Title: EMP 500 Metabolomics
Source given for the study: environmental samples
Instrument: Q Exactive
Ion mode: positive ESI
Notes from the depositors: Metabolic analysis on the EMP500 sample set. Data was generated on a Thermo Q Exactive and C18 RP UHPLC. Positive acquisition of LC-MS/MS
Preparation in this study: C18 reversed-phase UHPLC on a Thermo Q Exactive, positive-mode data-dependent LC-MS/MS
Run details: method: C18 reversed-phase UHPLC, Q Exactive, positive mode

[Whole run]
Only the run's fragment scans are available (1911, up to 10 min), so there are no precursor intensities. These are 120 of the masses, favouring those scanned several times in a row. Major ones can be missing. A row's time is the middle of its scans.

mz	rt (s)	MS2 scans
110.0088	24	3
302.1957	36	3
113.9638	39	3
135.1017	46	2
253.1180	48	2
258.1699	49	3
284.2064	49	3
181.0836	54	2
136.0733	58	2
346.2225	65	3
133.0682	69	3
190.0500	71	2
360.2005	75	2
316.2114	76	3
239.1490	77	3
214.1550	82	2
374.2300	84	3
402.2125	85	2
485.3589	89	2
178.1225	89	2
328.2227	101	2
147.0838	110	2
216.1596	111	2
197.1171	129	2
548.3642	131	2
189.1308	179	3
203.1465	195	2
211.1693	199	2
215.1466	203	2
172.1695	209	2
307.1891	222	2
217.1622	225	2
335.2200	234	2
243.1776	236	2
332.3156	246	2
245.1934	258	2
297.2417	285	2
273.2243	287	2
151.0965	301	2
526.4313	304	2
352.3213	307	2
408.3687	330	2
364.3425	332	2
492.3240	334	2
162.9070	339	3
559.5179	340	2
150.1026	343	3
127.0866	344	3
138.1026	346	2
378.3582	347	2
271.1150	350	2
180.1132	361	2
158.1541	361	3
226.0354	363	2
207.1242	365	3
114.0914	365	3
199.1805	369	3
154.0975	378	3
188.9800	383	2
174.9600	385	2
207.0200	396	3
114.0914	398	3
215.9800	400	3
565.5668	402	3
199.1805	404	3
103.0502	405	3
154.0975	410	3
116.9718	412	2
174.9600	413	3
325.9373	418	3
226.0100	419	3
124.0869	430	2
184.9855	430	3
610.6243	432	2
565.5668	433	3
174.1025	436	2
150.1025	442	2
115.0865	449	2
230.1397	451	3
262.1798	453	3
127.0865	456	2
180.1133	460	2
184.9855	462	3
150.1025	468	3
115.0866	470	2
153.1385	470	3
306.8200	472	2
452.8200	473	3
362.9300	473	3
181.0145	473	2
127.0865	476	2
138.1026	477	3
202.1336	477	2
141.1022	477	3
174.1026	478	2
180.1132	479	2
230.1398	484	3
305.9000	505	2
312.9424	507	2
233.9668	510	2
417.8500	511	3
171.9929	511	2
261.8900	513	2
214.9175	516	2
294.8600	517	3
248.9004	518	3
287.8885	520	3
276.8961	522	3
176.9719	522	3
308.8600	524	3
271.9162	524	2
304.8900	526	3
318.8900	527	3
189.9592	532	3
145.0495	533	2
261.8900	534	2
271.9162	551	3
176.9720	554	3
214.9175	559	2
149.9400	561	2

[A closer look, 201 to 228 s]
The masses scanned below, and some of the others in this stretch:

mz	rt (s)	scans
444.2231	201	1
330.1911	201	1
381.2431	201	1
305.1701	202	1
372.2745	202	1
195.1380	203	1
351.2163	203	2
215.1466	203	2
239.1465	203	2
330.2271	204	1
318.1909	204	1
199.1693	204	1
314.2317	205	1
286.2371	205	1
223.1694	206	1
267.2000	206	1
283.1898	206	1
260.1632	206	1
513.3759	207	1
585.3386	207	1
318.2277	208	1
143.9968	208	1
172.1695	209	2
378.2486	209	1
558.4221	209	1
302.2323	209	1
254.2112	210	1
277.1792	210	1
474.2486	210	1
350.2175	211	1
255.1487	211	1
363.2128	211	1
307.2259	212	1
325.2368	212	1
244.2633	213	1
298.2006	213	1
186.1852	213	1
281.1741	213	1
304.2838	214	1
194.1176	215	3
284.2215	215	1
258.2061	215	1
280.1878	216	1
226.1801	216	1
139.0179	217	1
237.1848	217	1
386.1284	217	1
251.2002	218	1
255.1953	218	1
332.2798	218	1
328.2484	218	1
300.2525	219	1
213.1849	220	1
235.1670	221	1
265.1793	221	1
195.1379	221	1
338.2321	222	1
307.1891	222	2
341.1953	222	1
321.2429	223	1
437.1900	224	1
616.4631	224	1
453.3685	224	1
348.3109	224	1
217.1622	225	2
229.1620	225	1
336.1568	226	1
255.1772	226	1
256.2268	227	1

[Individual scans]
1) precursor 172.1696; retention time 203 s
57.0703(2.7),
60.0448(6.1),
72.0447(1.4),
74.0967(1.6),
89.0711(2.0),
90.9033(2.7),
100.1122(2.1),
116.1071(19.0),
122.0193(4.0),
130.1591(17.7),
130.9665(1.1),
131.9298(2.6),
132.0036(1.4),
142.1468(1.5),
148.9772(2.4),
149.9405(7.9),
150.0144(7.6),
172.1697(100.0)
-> C10H22NO+; most likely C10H21NO as [M+H]+. No structure assigned. (p = 0.91). Likely class: Carboxylic acids and derivatives.
Peak assignments: 57.0703 C4H9+ (C6H13NO lost); 60.0448 C2H6NO+ (C8H16 lost); 72.0447 C3H6NO+ (C7H16 lost); 74.0967 C4H12N+ (C6H10O lost); 100.1122 C6H14N+ (C4H8O lost); 116.1071 C6H14NO+ (C4H8 lost); 130.1591 C8H20N+ (C2H2O lost); 172.1697 C10H22NO+ precursor
Chance of each structure for C10H21NO [M+H]+: N,N-Dibutylacetamide, CCCCN(CCCC)C(C)=O (31%); other (69%)

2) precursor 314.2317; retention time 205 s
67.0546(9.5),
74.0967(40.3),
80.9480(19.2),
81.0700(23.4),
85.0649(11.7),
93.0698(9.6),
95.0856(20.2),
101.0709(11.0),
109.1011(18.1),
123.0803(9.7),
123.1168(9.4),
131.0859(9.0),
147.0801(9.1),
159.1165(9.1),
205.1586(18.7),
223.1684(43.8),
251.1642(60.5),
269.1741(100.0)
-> Ion formula C17H32NO4+; adduct and structure open. (p = 0.96).
Peak assignments: 67.0546 C5H7+; 81.0700 C6H9+; 85.0649 C5H9O+; 93.0698 C7H9+; 95.0856 C7H11+; 109.1011 C8H13+; 123.0803 C8H11O+ (C9H21NO3 lost); 123.1168 C9H15+ (C8H17NO4 lost); 131.0859 C10H11+; 147.0801 C10H11O+; 159.1165 C12H15+; 205.1586 C14H21O+; 223.1684 C14H23O2+ (C3H9NO2 lost); 251.1642 C15H23O3+; 269.1741 C15H25O4+ (C2H7N lost)

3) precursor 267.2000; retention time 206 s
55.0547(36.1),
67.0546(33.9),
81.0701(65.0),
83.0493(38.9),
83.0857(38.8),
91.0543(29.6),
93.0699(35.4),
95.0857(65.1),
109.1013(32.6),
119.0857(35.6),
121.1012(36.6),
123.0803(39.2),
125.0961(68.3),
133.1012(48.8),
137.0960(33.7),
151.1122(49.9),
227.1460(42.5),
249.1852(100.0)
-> Low-mass fragments fit 67.0546 C5H7+, 55.0547 C4H7+.

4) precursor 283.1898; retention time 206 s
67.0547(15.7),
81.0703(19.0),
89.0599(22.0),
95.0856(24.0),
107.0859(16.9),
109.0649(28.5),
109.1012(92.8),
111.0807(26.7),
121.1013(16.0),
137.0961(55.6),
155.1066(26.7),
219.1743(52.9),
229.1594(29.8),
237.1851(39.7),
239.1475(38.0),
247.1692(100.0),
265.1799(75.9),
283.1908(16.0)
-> Ion formula C16H27O4+; adduct and structure open. (p = 1.00).
Peak assignments: 67.0547 C5H7+; 81.0703 C6H9+; 95.0856 C7H11+ (C9H16O4 lost); 107.0859 C8H11+ (C8H16O4 lost); 109.0649 C7H9O+ (C9H18O3 lost); 109.1012 C8H13+ (C8H14O4 lost); 111.0807 C7H11O+ (C9H16O3 lost); 121.1013 C9H13+ (C7H14O4 lost); 137.0961 C9H13O+ (C7H14O3 lost); 155.1066 C9H15O2+ (C7H12O2 lost); 219.1743 C15H23O+ (CH2O2 + H2O lost); 229.1594 C16H21O+ (3 H2O lost); 237.1851 C15H25O2+ (CH2O2 lost); 247.1692 C16H23O2+ (2 H2O lost); 265.1799 C16H25O3+ (H2O lost); 283.1908 C16H27O4+ precursor

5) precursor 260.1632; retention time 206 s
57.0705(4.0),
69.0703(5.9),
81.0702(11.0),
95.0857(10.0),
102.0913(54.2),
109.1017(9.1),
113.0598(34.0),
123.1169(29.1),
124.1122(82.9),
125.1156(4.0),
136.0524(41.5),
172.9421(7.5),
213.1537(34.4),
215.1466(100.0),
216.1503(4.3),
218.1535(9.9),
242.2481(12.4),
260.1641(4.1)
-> Best ion formula, uncertain: C16H22NO2+. This scan alone may not settle the call. (p = 0.71).
Peak assignments: 57.0705 C4H9+; 69.0703 C5H9+ (C11H13NO2 lost); 81.0702 C6H9+ (C10H13NO2 lost); 95.0857 C7H11+ (C9H11NO2 lost); 102.0913 C5H12NO+ (C11H10O lost); 109.1017 C8H13+ (C8H9NO2 lost); 113.0598 C6H9O2+ (C10H13N lost); 123.1169 C9H15+ (C7H7NO2 lost); 124.1122 C8H14N+ (C8H8O2 lost); 136.0524 C8H8O2+•; 218.1535 C14H20NO+ (C2H2O lost); 260.1641 C16H22NO2+ precursor

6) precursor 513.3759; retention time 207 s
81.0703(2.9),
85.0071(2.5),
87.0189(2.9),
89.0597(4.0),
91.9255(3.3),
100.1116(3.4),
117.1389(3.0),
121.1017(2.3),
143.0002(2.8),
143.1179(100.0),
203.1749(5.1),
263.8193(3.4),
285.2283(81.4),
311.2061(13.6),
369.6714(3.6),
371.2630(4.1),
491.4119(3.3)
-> Best ion formula, uncertain: C25H49N6O5+. This ion alone may not settle the call. (p = 0.67).
Peak assignments: 143.1179 C7H15N2O+; 203.1749 C10H23N2O2+; 285.2283 C14H29N4O2+; 311.2061 C15H27N4O3+

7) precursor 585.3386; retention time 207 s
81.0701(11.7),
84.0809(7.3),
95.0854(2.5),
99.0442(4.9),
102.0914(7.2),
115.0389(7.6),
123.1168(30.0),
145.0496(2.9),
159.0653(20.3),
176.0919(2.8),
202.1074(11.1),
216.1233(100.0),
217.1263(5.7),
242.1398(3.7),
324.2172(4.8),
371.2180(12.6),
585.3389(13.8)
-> Best ion formula, uncertain: C29H49N2O10+. (p = 0.58).
Peak assignments: 81.0701 C6H9+; 84.0809 C5H10N+; 99.0442 C5H7O2+; 102.0914 C5H12NO+; 115.0389 C5H7O3+; 123.1168 C9H15+; 159.0653 C7H11O4+; 202.1074 C9H16NO4+; 216.1233 C10H18NO4+; 324.2172 C18H30NO4+; 371.2180 C18H31N2O6+; 585.3389 C29H49N2O10+ precursor

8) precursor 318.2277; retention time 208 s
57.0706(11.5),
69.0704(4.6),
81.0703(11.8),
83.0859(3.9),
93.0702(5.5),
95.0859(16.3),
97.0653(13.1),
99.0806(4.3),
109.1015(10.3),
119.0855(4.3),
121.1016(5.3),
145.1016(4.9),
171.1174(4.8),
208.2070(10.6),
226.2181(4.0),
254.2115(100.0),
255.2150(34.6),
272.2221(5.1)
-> Best ion formula, uncertain: C16H32NO5+. (p = 0.71).
Peak assignments: 57.0706 C4H9+; 69.0704 C5H9+; 81.0703 C6H9+; 93.0702 C7H9+; 95.0859 C7H11+; 97.0653 C6H9O+; 99.0806 C6H11O+; 109.1015 C8H13+; 119.0855 C9H11+; 121.1016 C9H13+; 145.1016 C11H13+; 171.1174 C13H15+; 208.2070 C14H26N+ (C2H6O5 lost); 254.2115 C15H28NO2+ (CH2O2 + H2O lost); 272.2221 C15H30NO3+ (CH2O2 lost)

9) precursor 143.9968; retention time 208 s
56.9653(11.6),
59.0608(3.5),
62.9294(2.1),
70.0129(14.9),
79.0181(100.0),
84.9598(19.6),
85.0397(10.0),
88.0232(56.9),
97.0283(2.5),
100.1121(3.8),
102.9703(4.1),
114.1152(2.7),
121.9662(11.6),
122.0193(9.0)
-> Low-mass fragments fit 79.0181 C5H3O+.

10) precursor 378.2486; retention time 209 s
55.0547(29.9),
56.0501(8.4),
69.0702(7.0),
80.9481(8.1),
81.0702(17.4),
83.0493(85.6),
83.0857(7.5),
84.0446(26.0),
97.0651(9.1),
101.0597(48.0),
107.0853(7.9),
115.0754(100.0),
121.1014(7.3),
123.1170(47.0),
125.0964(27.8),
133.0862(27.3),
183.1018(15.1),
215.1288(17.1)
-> Ion formula C18H36NO7+; adduct and structure open. (p = 1.00).
Peak assignments: 55.0547 C4H7+; 69.0702 C5H9+; 81.0702 C6H9+; 83.0493 C5H7O+; 83.0857 C6H11+; 97.0651 C6H9O+; 101.0597 C5H9O2+; 107.0853 C8H11+; 115.0754 C6H11O2+; 121.1014 C9H13+; 123.1170 C9H15+; 125.0964 C8H13O+; 133.0862 C6H13O3+; 183.1018 C10H15O3+; 215.1288 C11H19O4+ (C7H17NO3 lost)

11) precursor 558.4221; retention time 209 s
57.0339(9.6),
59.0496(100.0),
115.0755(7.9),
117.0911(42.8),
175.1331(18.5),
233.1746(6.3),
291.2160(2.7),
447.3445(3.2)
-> C27H56O10, seen as [M+NH4]+; assigned to PPG (9), CC(O)COC(C)COC(C)COC(C)COC(C)COC(C)COC(C)COC(C)COC(C)CO. (p = 0.97). Likely class: Organooxygen compounds.
Peak assignments: 57.0339 C3H5O+; 59.0496 C3H7O+; 115.0755 C6H11O2+; 117.0911 C6H13O2+; 175.1331 C9H19O3+; 233.1746 C12H25O4+
Chance of each structure for C27H56O10 [M+NH4]+: PPG (9), CC(O)COC(C)COC(C)COC(C)COC(C)COC(C)COC(C)COC(C)COC(C)CO (97%); other (3%)

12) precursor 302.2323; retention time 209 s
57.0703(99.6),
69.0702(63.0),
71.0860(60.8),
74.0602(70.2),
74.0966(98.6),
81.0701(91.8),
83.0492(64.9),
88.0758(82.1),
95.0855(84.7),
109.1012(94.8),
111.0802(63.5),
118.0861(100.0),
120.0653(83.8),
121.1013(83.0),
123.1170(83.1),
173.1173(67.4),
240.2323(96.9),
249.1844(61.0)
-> Best ion formula, uncertain: C16H32NO4+. (p = 0.83).
Peak assignments: 57.0703 C4H9+; 69.0702 C5H9+; 71.0860 C5H11+; 74.0602 C3H8NO+; 74.0966 C4H12N+; 81.0701 C6H9+; 83.0492 C5H7O+; 88.0758 C4H10NO+; 95.0855 C7H11+; 109.1012 C8H13+ (C8H19NO4 lost); 111.0802 C7H11O+ (C9H21NO3 lost); 118.0861 C5H12NO2+ (C11H20O2 lost); 120.0653 C4H10NO3+ (C12H22O lost); 121.1013 C9H13+; 123.1170 C9H15+ (C7H17NO4 lost); 173.1173 C9H17O3+ (C7H15NO lost); 240.2323 C15H30NO+ (CH2O3 lost); 249.1844 C16H25O2+ (2 H2O + NH3 lost)

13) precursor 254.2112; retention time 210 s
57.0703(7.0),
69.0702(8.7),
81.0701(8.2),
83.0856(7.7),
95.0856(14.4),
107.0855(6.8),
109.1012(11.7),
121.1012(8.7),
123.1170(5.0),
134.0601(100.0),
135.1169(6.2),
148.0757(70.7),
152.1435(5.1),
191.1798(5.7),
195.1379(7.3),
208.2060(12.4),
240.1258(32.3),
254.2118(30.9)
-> Best ion formula, uncertain: C15H28NO2+.

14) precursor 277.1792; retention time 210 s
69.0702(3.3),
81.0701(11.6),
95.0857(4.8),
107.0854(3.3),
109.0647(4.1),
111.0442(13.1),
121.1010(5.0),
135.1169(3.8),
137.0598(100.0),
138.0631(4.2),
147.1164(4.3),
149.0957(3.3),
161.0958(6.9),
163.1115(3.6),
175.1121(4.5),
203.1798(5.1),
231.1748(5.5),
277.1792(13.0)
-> Ion formula C17H25O3+; adduct and structure open. (p = 1.00).
Peak assignments: 81.0701 C6H9+ (C11H16O3 lost); 95.0857 C7H11+ (C10H14O3 lost); 109.0647 C7H9O+ (C10H16O2 lost); 111.0442 C6H7O2+ (C11H18O lost); 121.1010 C9H13+ (C8H12O3 lost); 137.0598 C8H9O2+ (C9H16O lost); 147.1164 C11H15+ (C6H10O3 lost); 161.0958 C11H13O+ (C6H12O2 lost); 175.1121 C12H15O+ (C5H10O2 lost); 203.1798 C15H23+ (C2H2O3 lost); 231.1748 C16H23O+ (CH2O2 lost); 277.1792 C17H25O3+ precursor

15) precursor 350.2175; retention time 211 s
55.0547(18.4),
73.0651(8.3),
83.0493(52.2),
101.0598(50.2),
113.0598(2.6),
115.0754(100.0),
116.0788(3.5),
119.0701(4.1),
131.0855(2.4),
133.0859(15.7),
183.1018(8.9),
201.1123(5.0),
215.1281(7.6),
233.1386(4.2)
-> C16H32NO7+; most likely C16H28O7 as [M+NH4]+. No structure assigned. (p = 0.99).
Peak assignments: 55.0547 C4H7+; 73.0651 C4H9O+; 83.0493 C5H7O+; 101.0598 C5H9O2+; 115.0754 C6H11O2+; 119.0701 C5H11O3+; 133.0859 C6H13O3+; 183.1018 C10H15O3+; 201.1123 C10H17O4+ (C6H15NO3 lost); 215.1281 C11H19O4+ (C5H13NO3 lost); 233.1386 C11H21O5+ (C5H11NO2 lost)

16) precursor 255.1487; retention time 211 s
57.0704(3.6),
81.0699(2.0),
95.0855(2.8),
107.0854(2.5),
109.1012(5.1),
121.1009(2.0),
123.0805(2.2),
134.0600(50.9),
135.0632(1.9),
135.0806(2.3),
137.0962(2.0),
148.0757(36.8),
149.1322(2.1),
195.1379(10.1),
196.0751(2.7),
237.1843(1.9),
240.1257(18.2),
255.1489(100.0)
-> Tentatively N,N-dimethyl-4-[4-(methylamino)benzoyl]aniline, CNc1ccc(C(=O)c2ccc(N(C)C)cc2)cc1 (C16H18N2O, [M+H]+). (p = 0.63). Likely class: Benzene and substituted derivatives.
Peak assignments: 57.0704 C4H9+ (C12H10N2O lost); 95.0855 C7H11+ (C9H8N2O lost); 107.0854 C8H11+ (C8H8N2O lost); 109.1012 C8H13+ (C8H6N2O lost); 121.1009 C9H13+ (C7H6N2O lost); 123.0805 C8H11O+ (C8H8N2 lost); 134.0600 C8H8NO+ (C8H11N lost); 135.0806 C9H11O+ (C7H8N2 lost); 148.0757 C9H10NO+ (C7H9N lost); 196.0751 C13H10NO+ (C3H9N lost); 240.1257 C15H16N2O+•; 255.1489 C16H19N2O+ precursor
Chance of each structure for C16H18N2O [M+H]+: N,N-dimethyl-4-[4-(methylamino)benzoyl]aniline, CNc1ccc(C(=O)c2ccc(N(C)C)cc2)cc1 (63%); other (37%)

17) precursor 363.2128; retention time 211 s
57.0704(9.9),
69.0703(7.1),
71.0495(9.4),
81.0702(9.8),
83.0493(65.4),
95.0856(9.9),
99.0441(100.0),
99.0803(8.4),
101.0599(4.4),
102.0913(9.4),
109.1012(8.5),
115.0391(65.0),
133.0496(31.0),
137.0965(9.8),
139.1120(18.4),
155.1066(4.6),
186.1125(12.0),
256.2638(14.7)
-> Best ion formula, uncertain: C19H32NaO5+. This ion alone may not settle the call. (p = 0.82).
Peak assignments: 57.0704 C4H9+; 69.0703 C5H9+; 71.0495 C4H7O+; 81.0702 C6H9+; 83.0493 C5H7O+; 95.0856 C7H11+; 99.0441 C5H7O2+; 99.0803 C6H11O+; 101.0599 C5H9O2+; 109.1012 C8H13+; 115.0391 C5H7O3+; 133.0496 C5H9O4+; 137.0965 C9H13O+; 139.1120 C9H15O+; 155.1066 C9H15O2+

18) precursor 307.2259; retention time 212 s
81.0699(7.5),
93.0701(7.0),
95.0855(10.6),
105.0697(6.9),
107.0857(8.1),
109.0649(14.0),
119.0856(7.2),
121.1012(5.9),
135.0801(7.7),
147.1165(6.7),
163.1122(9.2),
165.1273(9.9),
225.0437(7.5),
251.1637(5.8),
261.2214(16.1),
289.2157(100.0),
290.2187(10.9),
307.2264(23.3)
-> Ion formula C19H31O3+; adduct and structure open. (p = 1.00).
Peak assignments: 81.0699 C6H9+; 93.0701 C7H9+; 95.0855 C7H11+; 105.0697 C8H9+; 107.0857 C8H11+; 109.0649 C7H9O+ (C12H22O2 lost); 119.0856 C9H11+ (C10H20O3 lost); 121.1012 C9H13+ (C10H18O3 lost); 135.0801 C9H11O+ (C10H20O2 lost); 147.1165 C11H15+ (C8H16O3 lost); 163.1122 C11H15O+ (C8H16O2 lost); 165.1273 C11H17O+ (C8H14O2 lost); 251.1637 C15H23O3+ (C4H8 lost); 261.2214 C18H29O+ (CH2O2 lost); 289.2157 C19H29O2+ (H2O lost); 307.2264 C19H31O3+ precursor

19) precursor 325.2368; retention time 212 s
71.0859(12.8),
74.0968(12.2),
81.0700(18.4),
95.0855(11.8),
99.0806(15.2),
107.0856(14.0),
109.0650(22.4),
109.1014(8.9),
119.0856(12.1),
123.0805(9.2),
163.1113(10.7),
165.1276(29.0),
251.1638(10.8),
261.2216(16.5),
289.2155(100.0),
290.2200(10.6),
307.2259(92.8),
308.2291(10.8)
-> C19H33O4+; most likely C19H32O4 as [M+H]+. No structure assigned. (p = 0.93).
Peak assignments: 71.0859 C5H11+; 81.0700 C6H9+; 95.0855 C7H11+; 99.0806 C6H11O+; 107.0856 C8H11+; 109.0650 C7H9O+; 109.1014 C8H13+; 119.0856 C9H11+; 123.0805 C8H11O+; 163.1113 C11H15O+ (C8H18O3 lost); 165.1276 C11H17O+ (C8H16O3 lost); 251.1638 C15H23O3+ (C4H10O lost); 261.2216 C18H29O+ (CH2O2 + H2O lost); 289.2155 C19H29O2+ (2 H2O lost); 307.2259 C19H31O3+ (H2O lost)

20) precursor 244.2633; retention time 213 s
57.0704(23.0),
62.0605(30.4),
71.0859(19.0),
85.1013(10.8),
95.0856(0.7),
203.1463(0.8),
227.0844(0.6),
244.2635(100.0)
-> C15H34NO+; most likely C15H33NO as [M+H]+. No structure assigned. (p = 0.99).
Peak assignments: 57.0704 C4H9+ (C11H25NO lost); 62.0605 C2H8NO+ (C13H26 lost); 71.0859 C5H11+ (C10H23NO lost); 85.1013 C6H13+ (C9H21NO lost); 244.2635 C15H34NO+ precursor
Chance of each structure for C15H33NO [M+H]+: 2-(tridecan-2-ylamino)ethanol, CCCCCCCCCCCC(C)NCCO (16%); other (84%)

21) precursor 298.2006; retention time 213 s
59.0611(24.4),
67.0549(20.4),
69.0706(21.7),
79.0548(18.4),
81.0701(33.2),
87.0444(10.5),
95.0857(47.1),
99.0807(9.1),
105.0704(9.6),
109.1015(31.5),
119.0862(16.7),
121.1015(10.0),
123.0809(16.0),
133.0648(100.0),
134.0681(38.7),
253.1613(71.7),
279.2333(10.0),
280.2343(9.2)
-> Best ion formula, uncertain: C16H28NO4+. (p = 0.63).
Peak assignments: 67.0549 C5H7+; 69.0706 C5H9+; 79.0548 C6H7+; 81.0701 C6H9+; 87.0444 C4H7O2+; 95.0857 C7H11+; 99.0807 C6H11O+ (C10H17NO3 lost); 105.0704 C8H9+ (C8H19NO4 lost); 109.1015 C8H13+ (C8H15NO4 lost); 119.0862 C9H11+ (C7H17NO4 lost); 121.1015 C9H13+ (C7H15NO4 lost); 123.0809 C8H11O+ (C8H17NO3 lost); 133.0648 C9H9O+

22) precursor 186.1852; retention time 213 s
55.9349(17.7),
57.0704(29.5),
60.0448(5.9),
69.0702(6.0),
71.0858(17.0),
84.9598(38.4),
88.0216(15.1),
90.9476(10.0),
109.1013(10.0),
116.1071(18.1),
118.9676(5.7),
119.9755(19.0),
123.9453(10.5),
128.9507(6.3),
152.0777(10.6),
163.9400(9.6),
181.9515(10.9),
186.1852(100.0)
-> C11H24NO+; most likely C11H23NO as [M+H]+. No structure assigned.

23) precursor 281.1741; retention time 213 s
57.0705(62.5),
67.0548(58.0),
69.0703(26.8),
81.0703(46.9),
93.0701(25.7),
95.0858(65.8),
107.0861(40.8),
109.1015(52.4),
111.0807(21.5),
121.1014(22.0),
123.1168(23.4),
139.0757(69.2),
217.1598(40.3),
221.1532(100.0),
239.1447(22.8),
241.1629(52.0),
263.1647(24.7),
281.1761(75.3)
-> Ion formula C16H25O4+; adduct and structure open. (p = 1.00).
Peak assignments: 57.0705 C4H9+; 67.0548 C5H7+; 69.0703 C5H9+; 81.0703 C6H9+; 93.0701 C7H9+ (C9H16O4 lost); 95.0858 C7H11+ (C9H14O4 lost); 107.0861 C8H11+ (C8H14O4 lost); 109.1015 C8H13+ (C8H12O4 lost); 111.0807 C7H11O+ (C9H14O3 lost); 121.1014 C9H13+ (C7H12O4 lost); 123.1168 C9H15+ (C7H10O4 lost); 139.0757 C8H11O2+ (C8H14O2 lost); 217.1598 C15H21O+ (CH2O2 + H2O lost); 221.1532 C14H21O2+ (C2H4O2 lost); 263.1647 C16H23O3+ (H2O lost); 281.1761 C16H25O4+ precursor

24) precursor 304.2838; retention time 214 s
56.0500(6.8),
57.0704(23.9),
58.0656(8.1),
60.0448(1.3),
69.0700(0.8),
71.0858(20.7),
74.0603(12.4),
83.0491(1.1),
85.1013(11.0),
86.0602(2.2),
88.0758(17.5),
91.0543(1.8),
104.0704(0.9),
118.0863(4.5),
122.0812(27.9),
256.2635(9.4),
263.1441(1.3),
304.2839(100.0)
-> C17H38NO3+; most likely C17H37NO3 as [M+H]+. No structure assigned. (p = 0.83). Likely class: Organonitrogen compounds.
Peak assignments: 56.0500 C3H6N+; 57.0704 C4H9+; 58.0656 C3H8N+; 60.0448 C2H6NO+; 71.0858 C5H11+; 74.0603 C3H8NO+; 83.0491 C5H7O+; 85.1013 C6H13+; 86.0602 C4H8NO+; 88.0758 C4H10NO+; 91.0543 C7H7+; 118.0863 C5H12NO2+ (C12H26O lost); 122.0812 C4H12NO3+ (C13H26 lost); 256.2635 C16H34NO+ (CH4O2 lost); 304.2839 C17H38NO3+ precursor
Chance of each structure for C17H37NO3 [M+H]+: N,N-bis(2-hydroxyethyl)tridecan-1-amine oxide, CCCCCCCCCCCCC[N+]([O-])(CCO)CCO (49%); other (51%)

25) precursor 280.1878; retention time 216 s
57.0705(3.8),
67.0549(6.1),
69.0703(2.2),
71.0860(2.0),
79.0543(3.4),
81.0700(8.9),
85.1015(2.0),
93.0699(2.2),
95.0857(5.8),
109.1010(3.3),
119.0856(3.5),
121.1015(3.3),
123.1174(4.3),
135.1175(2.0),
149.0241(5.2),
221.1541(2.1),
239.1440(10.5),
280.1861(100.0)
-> Low-mass fragments fit 123.1174 C9H15+, 109.1010 C8H13+, 95.0857 C7H11+, 85.1015 C6H13+, 81.0700 C6H9+, 79.0543 C6H7+, 71.0860 C5H11+, 69.0703 C5H9+, 67.0549 C5H7+, 57.0705 C4H9+.

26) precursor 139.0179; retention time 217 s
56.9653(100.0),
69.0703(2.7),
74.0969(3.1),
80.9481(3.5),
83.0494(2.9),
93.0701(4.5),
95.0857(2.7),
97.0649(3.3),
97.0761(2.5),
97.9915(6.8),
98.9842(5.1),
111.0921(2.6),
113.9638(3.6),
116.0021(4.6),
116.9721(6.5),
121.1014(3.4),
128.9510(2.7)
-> Reads as calcium adduct ion (CaC4H7N2O+). (p = 0.92)

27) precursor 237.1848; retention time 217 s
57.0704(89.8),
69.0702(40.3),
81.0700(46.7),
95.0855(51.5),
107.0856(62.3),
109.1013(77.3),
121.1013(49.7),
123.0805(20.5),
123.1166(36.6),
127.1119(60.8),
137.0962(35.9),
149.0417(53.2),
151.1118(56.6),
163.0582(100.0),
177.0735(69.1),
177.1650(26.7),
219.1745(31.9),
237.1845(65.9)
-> C15H25O2+; most likely C15H24O2 as [M+H]+. No structure assigned. (p = 0.82).
Peak assignments: 57.0704 C4H9+ (C11H16O2 lost); 69.0702 C5H9+ (C10H16O2 lost); 81.0700 C6H9+ (C9H16O2 lost); 95.0855 C7H11+ (C8H14O2 lost); 107.0856 C8H11+ (C7H14O2 lost); 109.1013 C8H13+ (C7H12O2 lost); 121.1013 C9H13+ (C6H12O2 lost); 123.0805 C8H11O+ (C7H14O lost); 123.1166 C9H15+ (C6H10O2 lost); 127.1119 C8H15O+ (C7H10O lost); 137.0962 C9H13O+ (C6H12O lost); 151.1118 C10H15O+ (C5H10O lost); 177.1650 C13H21+ (C2H4O2 lost); 219.1745 C15H23O+ (H2O lost); 237.1845 C15H25O2+ precursor

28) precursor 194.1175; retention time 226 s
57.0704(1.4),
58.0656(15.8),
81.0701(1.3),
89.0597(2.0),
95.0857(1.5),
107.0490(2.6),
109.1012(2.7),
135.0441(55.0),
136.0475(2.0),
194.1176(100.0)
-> C11H16NO2+; most likely C11H16NO2 as [M]+. No structure assigned. (p = 0.87).
Peak assignments: 58.0656 C3H8N+ (C8H8O2 lost); 107.0490 C7H7O+ (C4H9NO lost); 109.1012 C8H13+ (C3H3NO2 lost); 135.0441 C8H7O2+ (C3H9N lost); 194.1176 C11H16NO2+ precursor
Chance of each structure for C11H16NO2 [M]+: (4-carboxyphenyl)methyl-trimethylazanium, C[N+](C)(C)Cc1ccc(C(=O)O)cc1 (57%); (3-carboxyphenyl)methyl-trimethylazanium, C[N+](C)(C)Cc1cccc(C(=O)O)c1 (6%); other (37%)

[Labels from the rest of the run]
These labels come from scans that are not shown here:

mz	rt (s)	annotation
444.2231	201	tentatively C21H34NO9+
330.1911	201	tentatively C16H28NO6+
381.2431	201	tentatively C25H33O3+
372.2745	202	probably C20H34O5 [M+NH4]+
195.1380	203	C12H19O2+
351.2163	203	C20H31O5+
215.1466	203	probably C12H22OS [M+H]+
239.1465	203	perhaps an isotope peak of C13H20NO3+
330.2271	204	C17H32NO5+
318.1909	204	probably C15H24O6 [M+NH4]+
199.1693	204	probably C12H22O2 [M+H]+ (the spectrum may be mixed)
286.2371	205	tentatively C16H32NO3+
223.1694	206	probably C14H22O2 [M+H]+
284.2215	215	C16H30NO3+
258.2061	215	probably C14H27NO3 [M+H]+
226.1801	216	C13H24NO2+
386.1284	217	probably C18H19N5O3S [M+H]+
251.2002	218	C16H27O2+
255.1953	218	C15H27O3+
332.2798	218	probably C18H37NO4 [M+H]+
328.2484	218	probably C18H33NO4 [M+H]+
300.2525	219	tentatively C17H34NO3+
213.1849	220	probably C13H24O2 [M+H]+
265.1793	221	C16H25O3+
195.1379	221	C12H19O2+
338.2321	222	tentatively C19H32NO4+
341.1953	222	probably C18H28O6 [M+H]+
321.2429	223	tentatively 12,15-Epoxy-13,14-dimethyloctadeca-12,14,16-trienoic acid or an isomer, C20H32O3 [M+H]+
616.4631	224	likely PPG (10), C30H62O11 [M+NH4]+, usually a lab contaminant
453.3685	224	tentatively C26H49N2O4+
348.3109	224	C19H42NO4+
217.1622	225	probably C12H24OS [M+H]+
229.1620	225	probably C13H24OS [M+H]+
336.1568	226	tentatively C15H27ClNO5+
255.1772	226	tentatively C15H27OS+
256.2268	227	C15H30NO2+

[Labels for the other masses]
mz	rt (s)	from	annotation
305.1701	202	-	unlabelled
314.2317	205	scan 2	C17H32NO4+
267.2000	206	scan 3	unlabelled
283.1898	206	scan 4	C16H27O4+
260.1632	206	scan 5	tentatively C16H22NO2+
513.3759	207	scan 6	tentatively C25H49N6O5+
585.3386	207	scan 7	tentatively C29H49N2O10+
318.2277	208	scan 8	tentatively C16H32NO5+
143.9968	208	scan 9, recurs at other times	unlabelled (perhaps background, or a peak's tail)
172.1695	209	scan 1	probably C10H21NO [M+H]+
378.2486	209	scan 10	C18H36NO7+
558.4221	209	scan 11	PPG (9), C27H56O10 [M+NH4]+, usually a lab contaminant
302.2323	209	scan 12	tentatively C16H32NO4+
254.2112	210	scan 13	tentatively C15H28NO2+
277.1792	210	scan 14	C17H25O3+
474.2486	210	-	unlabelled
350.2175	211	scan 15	probably C16H28O7 [M+NH4]+
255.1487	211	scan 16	tentatively N,N-dimethyl-4-[4-(methylamino)benzoyl]aniline, C16H18N2O [M+H]+, usually a lab contaminant
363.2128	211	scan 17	tentatively C19H32NaO5+
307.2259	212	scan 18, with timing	probably [M+H-H2O]+ of the molecule that gives 325.2368 (C19H32O4)
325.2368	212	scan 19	probably C19H32O4 [M+H]+
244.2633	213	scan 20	probably C15H33NO [M+H]+
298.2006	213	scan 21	tentatively C16H28NO4+
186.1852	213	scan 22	probably C11H23NO [M+H]+
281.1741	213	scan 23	C16H25O4+
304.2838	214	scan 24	probably C17H37NO3 [M+H]+
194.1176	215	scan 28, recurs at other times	probably C11H16NO2 [M]+ (perhaps background, or a peak's tail)
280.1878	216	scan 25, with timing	probably [M+Na]+ of the molecule that gives 258.2061 (C14H27NO3)
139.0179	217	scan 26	probably a calcium adduct ion
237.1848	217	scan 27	probably C15H24O2 [M+H]+
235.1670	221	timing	probably [M+Na]+ of the molecule that gives 213.1849 (C13H24O2)
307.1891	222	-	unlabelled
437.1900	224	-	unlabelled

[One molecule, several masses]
- At 212 s, 2 masses probably come from one molecule, C19H32O4: 325.2368 [M+H]+ and 307.2259 [M+H-H2O]+.
- At 215 s, 2 masses probably come from one molecule, C14H27NO3: 258.2061 [M+H]+ and 280.1878 [M+Na]+.
- At 220 s, 2 masses probably come from one molecule, C13H24O2: 213.1849 [M+H]+ and 235.1670 [M+Na]+.